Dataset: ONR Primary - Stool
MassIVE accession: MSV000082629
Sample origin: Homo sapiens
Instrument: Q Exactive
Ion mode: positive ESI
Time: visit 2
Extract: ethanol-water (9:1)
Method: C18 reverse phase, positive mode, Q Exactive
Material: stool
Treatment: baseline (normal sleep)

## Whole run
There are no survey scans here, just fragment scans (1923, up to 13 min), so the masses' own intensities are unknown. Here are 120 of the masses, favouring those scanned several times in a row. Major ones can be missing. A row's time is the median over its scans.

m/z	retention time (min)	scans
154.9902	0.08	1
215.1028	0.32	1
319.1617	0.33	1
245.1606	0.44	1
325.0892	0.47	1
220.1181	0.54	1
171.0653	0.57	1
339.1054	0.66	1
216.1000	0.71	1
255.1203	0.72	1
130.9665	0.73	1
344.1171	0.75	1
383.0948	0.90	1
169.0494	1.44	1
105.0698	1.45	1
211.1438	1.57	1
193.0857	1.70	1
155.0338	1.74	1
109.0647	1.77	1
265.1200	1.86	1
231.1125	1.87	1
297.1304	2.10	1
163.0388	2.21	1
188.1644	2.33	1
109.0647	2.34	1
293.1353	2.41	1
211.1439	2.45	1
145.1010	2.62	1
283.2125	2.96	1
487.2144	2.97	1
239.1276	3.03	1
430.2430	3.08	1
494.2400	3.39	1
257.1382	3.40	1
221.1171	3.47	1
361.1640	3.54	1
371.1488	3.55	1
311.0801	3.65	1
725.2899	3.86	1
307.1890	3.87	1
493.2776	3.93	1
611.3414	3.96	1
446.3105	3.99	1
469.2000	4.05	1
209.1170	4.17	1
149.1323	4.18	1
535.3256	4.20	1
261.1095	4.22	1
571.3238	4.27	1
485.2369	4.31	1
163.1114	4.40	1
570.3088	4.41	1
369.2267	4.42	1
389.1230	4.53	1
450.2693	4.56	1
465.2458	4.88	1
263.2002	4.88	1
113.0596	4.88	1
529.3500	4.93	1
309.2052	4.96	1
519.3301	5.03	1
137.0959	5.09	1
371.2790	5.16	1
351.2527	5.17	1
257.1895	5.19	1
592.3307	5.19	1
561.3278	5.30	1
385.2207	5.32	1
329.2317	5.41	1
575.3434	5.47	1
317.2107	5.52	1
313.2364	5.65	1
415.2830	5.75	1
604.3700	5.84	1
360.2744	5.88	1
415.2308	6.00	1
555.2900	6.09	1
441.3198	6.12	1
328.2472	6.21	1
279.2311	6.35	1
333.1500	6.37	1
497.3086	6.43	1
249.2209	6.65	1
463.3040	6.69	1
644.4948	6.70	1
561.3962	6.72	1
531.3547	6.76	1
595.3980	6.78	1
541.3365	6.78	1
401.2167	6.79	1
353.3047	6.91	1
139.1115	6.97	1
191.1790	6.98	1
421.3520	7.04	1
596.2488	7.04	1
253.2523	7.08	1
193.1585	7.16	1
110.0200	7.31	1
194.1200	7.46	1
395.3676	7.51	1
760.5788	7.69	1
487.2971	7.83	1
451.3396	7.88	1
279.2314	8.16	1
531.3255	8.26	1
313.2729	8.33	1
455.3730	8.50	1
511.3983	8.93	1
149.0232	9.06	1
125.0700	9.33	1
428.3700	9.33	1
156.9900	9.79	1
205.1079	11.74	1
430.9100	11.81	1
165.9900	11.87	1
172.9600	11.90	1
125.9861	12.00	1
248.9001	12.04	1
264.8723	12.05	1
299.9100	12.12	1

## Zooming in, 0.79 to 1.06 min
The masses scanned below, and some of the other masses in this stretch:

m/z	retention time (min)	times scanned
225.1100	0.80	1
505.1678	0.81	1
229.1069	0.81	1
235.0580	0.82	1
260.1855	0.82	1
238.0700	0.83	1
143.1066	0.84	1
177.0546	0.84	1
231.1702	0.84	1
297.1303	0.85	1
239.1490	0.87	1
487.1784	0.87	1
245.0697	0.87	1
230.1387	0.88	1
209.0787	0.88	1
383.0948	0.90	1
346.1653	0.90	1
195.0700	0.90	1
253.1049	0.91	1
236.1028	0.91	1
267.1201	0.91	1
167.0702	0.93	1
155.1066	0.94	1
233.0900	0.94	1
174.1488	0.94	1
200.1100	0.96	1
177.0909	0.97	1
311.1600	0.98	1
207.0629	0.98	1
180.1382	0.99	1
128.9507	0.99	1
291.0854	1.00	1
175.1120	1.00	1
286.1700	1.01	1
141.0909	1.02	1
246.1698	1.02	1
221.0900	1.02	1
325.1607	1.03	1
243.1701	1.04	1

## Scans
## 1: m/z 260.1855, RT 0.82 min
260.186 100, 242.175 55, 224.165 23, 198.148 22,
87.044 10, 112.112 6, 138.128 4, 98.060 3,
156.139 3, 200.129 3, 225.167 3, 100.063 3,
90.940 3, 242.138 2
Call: The ion is C13H26NO4+.
Annotated peaks:
m/z 87.044 C4H7O2+
m/z 98.060 C5H8NO+
m/z 112.112 C7H14N+
m/z 138.128 C9H16N+
m/z 156.139 C9H18NO+
m/z 198.148 C11H20NO2+ loss of C2H6O2
m/z 200.129 C10H18NO3+ loss of C3H8O
m/z 224.165 C13H22NO2+ loss of 2 H2O
m/z 242.175 C13H24NO3+ loss of H2O
m/z 260.186 C13H26NO4+ (precursor)

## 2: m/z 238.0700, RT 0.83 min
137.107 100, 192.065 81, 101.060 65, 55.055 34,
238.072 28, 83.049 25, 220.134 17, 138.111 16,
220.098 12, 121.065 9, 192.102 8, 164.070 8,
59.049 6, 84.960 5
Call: Ion C11H12NO5+, likely [M+H]+ of C11H11NO5; structure open. A better scan would help confirm this.
Annotated peaks:
m/z 55.055 C4H7+
m/z 59.049 C3H7O+
m/z 83.049 C5H7O+
m/z 101.060 C5H9O2+
m/z 121.065 C8H9O+
m/z 164.070 C9H10NO2+ loss of C2H2O3
m/z 192.065 C10H10NO3+ loss of CH2O2
m/z 238.072 C11H12NO5+ (precursor)

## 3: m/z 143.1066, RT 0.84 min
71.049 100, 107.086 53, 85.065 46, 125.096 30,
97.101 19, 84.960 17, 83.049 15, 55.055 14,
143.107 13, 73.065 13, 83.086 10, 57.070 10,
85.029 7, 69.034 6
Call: The ion is C8H15O2+.
Annotated peaks:
m/z 55.055 C4H7+ loss of C4H8O2
m/z 57.070 C4H9+ loss of C4H6O2
m/z 69.034 C4H5O+ loss of C4H10O
m/z 71.049 C4H7O+ loss of C4H8O
m/z 73.065 C4H9O+ loss of C4H6O
m/z 83.049 C5H7O+ loss of C3H8O
m/z 83.086 C6H11+ loss of C2H4O2
m/z 85.029 C4H5O2+ loss of C4H10
m/z 85.065 C5H9O+ loss of C3H6O
m/z 97.101 C7H13+ loss of CH2O2
m/z 107.086 C8H11+ loss of 2 H2O
m/z 125.096 C8H13O+ loss of H2O
m/z 143.107 C8H15O2+ (precursor)

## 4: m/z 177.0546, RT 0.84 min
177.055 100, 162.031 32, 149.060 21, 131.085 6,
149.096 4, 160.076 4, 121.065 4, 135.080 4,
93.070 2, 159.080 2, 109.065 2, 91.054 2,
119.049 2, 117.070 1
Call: The ion is C10H9O3+.
Annotated peaks:
m/z 91.054 C7H7+ loss of C3H2O3
m/z 93.070 C7H9+ loss of C3O3
m/z 119.049 C8H7O+ loss of C2H2O2
m/z 121.065 C8H9O+ loss of C2O2
m/z 149.060 C9H9O2+ loss of CO
m/z 162.031 C9H6O3+•
m/z 177.055 C10H9O3+ (precursor)

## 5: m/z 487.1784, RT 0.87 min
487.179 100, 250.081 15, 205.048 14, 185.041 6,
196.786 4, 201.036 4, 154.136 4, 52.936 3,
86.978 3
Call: Ion formula probably C20H32NaO12+.
Annotated peaks:
m/z 185.041 C6H10NaO5+
m/z 201.036 C6H10NaO6+
m/z 205.048 C9H10NaO4+
m/z 250.081 C11H15NaO5+•
m/z 487.179 C20H32NaO12+ (precursor)
Chance of each structure for C20H32O12 [M+Na]+:
COc1cc(CC(O)CO)cc(OC)c1OC(CO)COC1OC(CO)C(O)C(O)C1O (in silico) (15%)
not listed (85%)

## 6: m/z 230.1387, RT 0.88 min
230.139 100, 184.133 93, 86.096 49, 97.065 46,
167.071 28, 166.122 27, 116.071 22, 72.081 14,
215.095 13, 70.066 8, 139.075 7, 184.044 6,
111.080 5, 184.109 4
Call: Ion C11H20NO4+, likely [M+H]+ of C11H19NO4; structure open. Class: Carboxylic acids and derivatives.
Annotated peaks:
m/z 70.066 C4H8N+
m/z 72.081 C4H10N+
m/z 86.096 C5H12N+
m/z 97.065 C6H9O+
m/z 111.080 C7H11O+
m/z 116.071 C5H10NO2+
m/z 139.075 C8H11O2+ loss of C3H9NO2
m/z 166.122 C10H16NO+ loss of CH2O2 + H2O
m/z 167.071 C9H11O3+
m/z 184.133 C10H18NO2+ loss of CH2O2
m/z 230.139 C11H20NO4+ (precursor)
Chance of each structure for C11H19NO4 [M+H]+:
1-(5-carboxypentyl)pyrrolidine-2-carboxylic acid, O=C(O)CCCCCN1CCCC1C(=O)O (48%)
CC(C)CC(C(=O)O)N1CCCC1C(=O)O (4%)
not listed (48%)

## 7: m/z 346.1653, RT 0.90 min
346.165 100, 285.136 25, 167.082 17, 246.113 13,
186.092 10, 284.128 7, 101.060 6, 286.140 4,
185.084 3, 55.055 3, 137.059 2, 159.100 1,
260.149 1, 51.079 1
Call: Small ions: 167.082 C8H11N2O2+, 101.060 C5H9O2+, 55.055 C4H7+. No confident formula. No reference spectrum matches.

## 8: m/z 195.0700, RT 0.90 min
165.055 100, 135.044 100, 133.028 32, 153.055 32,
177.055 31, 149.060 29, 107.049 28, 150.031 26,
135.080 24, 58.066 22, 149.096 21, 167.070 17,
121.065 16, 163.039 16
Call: Small ions: 149.096 C10H13O+, 135.080 C9H11O+, 121.065 C8H9O+. No confident formula. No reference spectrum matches.

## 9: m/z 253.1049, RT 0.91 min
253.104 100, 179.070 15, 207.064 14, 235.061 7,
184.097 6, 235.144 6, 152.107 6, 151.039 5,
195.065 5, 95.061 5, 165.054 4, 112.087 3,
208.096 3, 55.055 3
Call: Mass differences fit C2H6O to 207.064, C2H8NO4P to 112.087. Small ions: 112.087 C5H10N3+, 95.061 C5H7N2+. No confident formula. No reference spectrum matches.

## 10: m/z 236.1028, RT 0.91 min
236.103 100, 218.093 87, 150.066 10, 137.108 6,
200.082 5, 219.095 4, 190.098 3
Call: Ion C11H14N3O3+, likely [M+H]+ of C11H13N3O3; structure open.
Annotated peaks:
m/z 137.108 C8H13N2+ loss of C3HNO3
m/z 150.066 C7H8N3O+ loss of C4H6O2
m/z 190.098 C10H12N3O+ loss of CH2O2
m/z 200.082 C11H10N3O+ loss of 2 H2O
m/z 218.093 C11H12N3O2+ loss of H2O
m/z 236.103 C11H14N3O3+ (precursor)
Chance of each structure for C11H13N3O3 [M+H]+:
4-[(2-oxo-1,3-dihydrobenzimidazol-5-yl)amino]butanoic acid, O=C(O)CCCNc1ccc2[nH]c(=O)[nH]c2c1 (37%)
not listed (63%)

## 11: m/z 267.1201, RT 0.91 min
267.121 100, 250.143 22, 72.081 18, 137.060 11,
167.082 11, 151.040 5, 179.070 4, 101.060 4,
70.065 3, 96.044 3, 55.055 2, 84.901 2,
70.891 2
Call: Small ions: 101.060 C5H9O2+, 96.044 C5H6NO+, 72.081 C4H10N+, 70.065 C4H8N+, 55.055 C4H7+. No confident formula. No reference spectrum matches.

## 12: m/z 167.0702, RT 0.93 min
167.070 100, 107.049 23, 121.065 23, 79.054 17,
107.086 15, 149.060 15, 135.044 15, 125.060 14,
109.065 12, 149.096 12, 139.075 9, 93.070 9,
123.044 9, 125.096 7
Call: Formula only (level 4): ion C9H11O3+; adduct uncertain.
Annotated peaks:
m/z 79.054 C6H7+ loss of C3H4O3
m/z 93.070 C7H9+ loss of C2H2O3
m/z 107.049 C7H7O+ loss of C2H4O2
m/z 109.065 C7H9O+ loss of C2H2O2
m/z 121.065 C8H9O+ loss of CH2O2
m/z 123.044 C7H7O2+ loss of C2H4O
m/z 125.060 C7H9O2+ loss of C2H2O
m/z 135.044 C8H7O2+ loss of CH4O
m/z 139.075 C8H11O2+ loss of CO
m/z 149.060 C9H9O2+ loss of H2O
m/z 167.070 C9H11O3+ (precursor)

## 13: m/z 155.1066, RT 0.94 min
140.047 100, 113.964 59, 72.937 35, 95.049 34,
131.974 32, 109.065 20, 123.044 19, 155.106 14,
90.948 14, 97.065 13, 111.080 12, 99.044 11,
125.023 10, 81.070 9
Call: Ion C9H15O2+, likely [M+H]+ of C9H14O2; structure open. Much of the strong signal is not assigned to this ion.

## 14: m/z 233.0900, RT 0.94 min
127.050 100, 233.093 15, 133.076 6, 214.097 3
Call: Small ions: 133.076 C8H9N2+, 127.050 C5H7N2O2+. No confident formula. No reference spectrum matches.

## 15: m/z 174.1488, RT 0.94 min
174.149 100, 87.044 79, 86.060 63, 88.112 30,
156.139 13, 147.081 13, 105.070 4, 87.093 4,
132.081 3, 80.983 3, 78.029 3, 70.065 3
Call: Ion C9H20NO2+, likely [M+H]+ of C9H19NO2; structure open. Class: Carboxylic acids and derivatives.
Annotated peaks:
m/z 86.060 C4H8NO+ loss of C5H12O
m/z 87.044 C4H7O2+ loss of C5H13N
m/z 88.112 C5H14N+ loss of C4H6O2
m/z 156.139 C9H18NO+ loss of H2O
m/z 174.149 C9H20NO2+ (precursor)
Chance of each structure for C9H19NO2 [M+H]+:
4-(pentylamino)butanoic acid, CCCCCNCCCC(=O)O (31%)
4-(3-methylbutylamino)butanoic acid, CC(C)CCNCCCC(=O)O (5%)
not listed (64%)

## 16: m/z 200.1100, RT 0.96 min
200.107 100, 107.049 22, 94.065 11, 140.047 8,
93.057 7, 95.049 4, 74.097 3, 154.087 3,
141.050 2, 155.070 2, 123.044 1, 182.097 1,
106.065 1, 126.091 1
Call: Small ions: 95.049 C6H7O+, 94.065 C6H8N+, 74.097 C4H12N+. No confident formula. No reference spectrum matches.

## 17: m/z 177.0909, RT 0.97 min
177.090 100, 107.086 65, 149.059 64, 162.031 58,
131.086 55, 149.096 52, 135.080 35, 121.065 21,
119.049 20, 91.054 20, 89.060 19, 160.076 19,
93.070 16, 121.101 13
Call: The ion is C11H13O2+.
Annotated peaks:
m/z 91.054 C7H7+ loss of C4H6O2
m/z 93.070 C7H9+ loss of C4H4O2
m/z 107.086 C8H11+ loss of C3H2O2
m/z 119.049 C8H7O+ loss of C3H6O
m/z 121.065 C8H9O+ loss of C3H4O
m/z 131.086 C10H11+ loss of CH2O2
m/z 135.080 C9H11O+ loss of C2H2O
m/z 149.059 C9H9O2+ loss of C2H4
m/z 149.096 C10H13O+ loss of CO
m/z 177.090 C11H13O2+ (precursor)
Chance of each structure for C11H12O2 [M+H]+:
Allyl phenylacetate, C=CCOC(=O)Cc1ccccc1 (5%)
Cinnamyl acetate, CC(=O)OCC=Cc1ccccc1 (5%)
not listed (90%)

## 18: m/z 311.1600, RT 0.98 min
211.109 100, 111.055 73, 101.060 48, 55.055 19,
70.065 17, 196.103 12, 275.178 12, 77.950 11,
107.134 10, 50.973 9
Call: Small ions: 111.055 C5H7N2O+, 101.060 C5H9O2+, 70.065 C4H8N+, 55.055 C4H7+. No confident formula. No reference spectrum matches.

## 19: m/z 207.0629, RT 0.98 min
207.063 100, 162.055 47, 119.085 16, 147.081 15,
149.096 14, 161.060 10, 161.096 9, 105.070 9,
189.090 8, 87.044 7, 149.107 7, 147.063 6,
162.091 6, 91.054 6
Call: Small ions: 105.070 C8H9+, 91.054 C7H7+, 87.044 C4H7O2+. No confident formula. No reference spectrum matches.

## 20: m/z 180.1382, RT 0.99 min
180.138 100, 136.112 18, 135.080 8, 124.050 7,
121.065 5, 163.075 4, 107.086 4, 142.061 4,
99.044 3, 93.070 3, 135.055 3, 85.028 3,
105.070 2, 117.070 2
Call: Ion formula probably C11H18NO+.
Annotated peaks:
m/z 93.070 C7H9+ loss of C4H9NO
m/z 105.070 C8H9+ loss of C3H9NO
m/z 107.086 C8H11+ loss of C3H7NO
m/z 117.070 C9H9+
m/z 121.065 C8H9O+ loss of C3H9N
m/z 135.080 C9H11O+ loss of C2H7N
m/z 136.112 C9H14N+ loss of C2H4O
m/z 180.138 C11H18NO+ (precursor)

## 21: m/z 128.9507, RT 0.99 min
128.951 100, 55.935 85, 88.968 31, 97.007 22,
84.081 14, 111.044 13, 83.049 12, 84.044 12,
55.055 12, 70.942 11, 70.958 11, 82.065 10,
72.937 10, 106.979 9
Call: Likely inorganic or metal-containing ion.

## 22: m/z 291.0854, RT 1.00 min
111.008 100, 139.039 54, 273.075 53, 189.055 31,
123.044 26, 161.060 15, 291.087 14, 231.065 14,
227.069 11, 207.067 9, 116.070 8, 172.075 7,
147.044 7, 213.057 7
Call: Ion C15H15O6+, likely [M+H]+ of C15H14O6; structure open.
Annotated peaks:
m/z 111.008 C5H3O3+
m/z 123.044 C7H7O2+
m/z 139.039 C7H7O3+
m/z 147.044 C9H7O2+
m/z 161.060 C10H9O2+
m/z 189.055 C11H9O3+
m/z 227.069 C14H11O3+ loss of CH2O2 + H2O
m/z 231.065 C13H11O4+ loss of C2H4O2
m/z 273.075 C15H13O5+ loss of H2O
m/z 291.087 C15H15O6+ (precursor)

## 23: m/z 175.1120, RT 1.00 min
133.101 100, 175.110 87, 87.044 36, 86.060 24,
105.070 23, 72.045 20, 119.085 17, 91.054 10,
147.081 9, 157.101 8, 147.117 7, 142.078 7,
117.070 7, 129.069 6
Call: The ion is C12H15O+.
Annotated peaks:
m/z 91.054 C7H7+ loss of C5H8O
m/z 105.070 C8H9+ loss of C4H6O
m/z 117.070 C9H9+ loss of C3H6O
m/z 119.085 C9H11+ loss of C3H4O
m/z 129.069 C10H9+ loss of C2H6O
m/z 133.101 C10H13+ loss of C2H2O
m/z 147.081 C10H11O+ loss of C2H4
m/z 147.117 C11H15+ loss of CO
m/z 157.101 C12H13+ loss of H2O
m/z 175.110 C12H15O+ (precursor)

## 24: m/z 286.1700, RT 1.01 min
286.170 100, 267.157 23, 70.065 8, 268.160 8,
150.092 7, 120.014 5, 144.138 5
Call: Small ions: 150.092 C9H12NO+, 70.065 C4H8N+. No confident formula. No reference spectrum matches.

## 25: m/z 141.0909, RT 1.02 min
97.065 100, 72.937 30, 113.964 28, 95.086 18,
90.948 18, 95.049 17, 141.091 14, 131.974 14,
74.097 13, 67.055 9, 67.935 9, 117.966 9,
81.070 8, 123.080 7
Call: The ion is C8H13O2+.
Annotated peaks:
m/z 67.055 C5H7+ loss of C3H6O2
m/z 81.070 C6H9+ loss of C2H4O2
m/z 95.049 C6H7O+ loss of C2H6O
m/z 95.086 C7H11+ loss of CH2O2
m/z 97.065 C6H9O+ loss of C2H4O
m/z 123.080 C8H11O+ loss of H2O
m/z 141.091 C8H13O2+ (precursor)

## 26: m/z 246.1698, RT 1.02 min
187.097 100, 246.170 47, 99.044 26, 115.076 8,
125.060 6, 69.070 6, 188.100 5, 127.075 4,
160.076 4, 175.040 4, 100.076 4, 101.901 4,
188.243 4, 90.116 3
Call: Ion C12H24NO4+, likely [M]+ of C12H24NO4; structure open. Class: Organonitrogen compounds.
Annotated peaks:
m/z 69.070 C5H9+
m/z 99.044 C5H7O2+
m/z 100.076 C5H10NO+
m/z 115.076 C6H11O2+
m/z 125.060 C7H9O2+
m/z 127.075 C7H11O2+
m/z 187.097 C9H15O4+ loss of C3H9N
m/z 246.170 C12H24NO4+ (precursor)

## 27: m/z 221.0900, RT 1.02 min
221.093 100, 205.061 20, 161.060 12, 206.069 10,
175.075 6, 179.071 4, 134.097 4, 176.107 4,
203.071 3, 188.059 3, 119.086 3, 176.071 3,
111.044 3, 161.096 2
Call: Small ions: 111.044 C6H7O2+. No confident formula. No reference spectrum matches.

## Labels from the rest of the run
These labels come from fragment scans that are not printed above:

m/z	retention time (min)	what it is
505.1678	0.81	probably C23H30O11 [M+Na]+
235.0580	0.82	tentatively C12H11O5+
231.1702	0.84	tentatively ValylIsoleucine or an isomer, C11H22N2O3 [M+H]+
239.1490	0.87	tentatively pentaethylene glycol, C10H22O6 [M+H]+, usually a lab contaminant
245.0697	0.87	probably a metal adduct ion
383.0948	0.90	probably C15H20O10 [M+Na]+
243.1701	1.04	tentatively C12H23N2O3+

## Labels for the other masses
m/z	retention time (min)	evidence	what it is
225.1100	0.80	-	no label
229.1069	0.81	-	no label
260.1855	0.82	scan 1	C13H26NO4+
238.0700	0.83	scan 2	probably C11H11NO5 [M+H]+
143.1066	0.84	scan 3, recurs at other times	C8H15O2+ (perhaps background, or a peak's tail)
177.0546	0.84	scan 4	C10H9O3+
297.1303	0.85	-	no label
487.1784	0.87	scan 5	tentatively C20H32NaO12+
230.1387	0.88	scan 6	probably C11H19NO4 [M+H]+
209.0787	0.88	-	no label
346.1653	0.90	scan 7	no label
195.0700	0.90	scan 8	no label
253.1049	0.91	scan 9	no label
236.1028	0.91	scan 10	probably C11H13N3O3 [M+H]+
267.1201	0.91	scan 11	no label
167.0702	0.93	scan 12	C9H11O3+
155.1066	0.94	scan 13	probably C9H14O2 [M+H]+ (the spectrum may be mixed)
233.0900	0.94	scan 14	no label
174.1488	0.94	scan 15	probably C9H19NO2 [M+H]+
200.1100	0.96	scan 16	no label
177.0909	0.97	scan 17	C11H13O2+
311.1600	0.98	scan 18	no label
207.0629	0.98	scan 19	no label
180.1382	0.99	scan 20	tentatively C11H18NO+
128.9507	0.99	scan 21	probably an inorganic or metal-containing ion
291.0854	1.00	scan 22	probably C15H14O6 [M+H]+
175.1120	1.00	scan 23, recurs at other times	C12H15O+ (perhaps background, or a peak's tail)
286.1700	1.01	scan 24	no label
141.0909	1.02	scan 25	C8H13O2+
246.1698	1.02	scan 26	probably C12H24NO4 [M]+
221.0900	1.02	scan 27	no label
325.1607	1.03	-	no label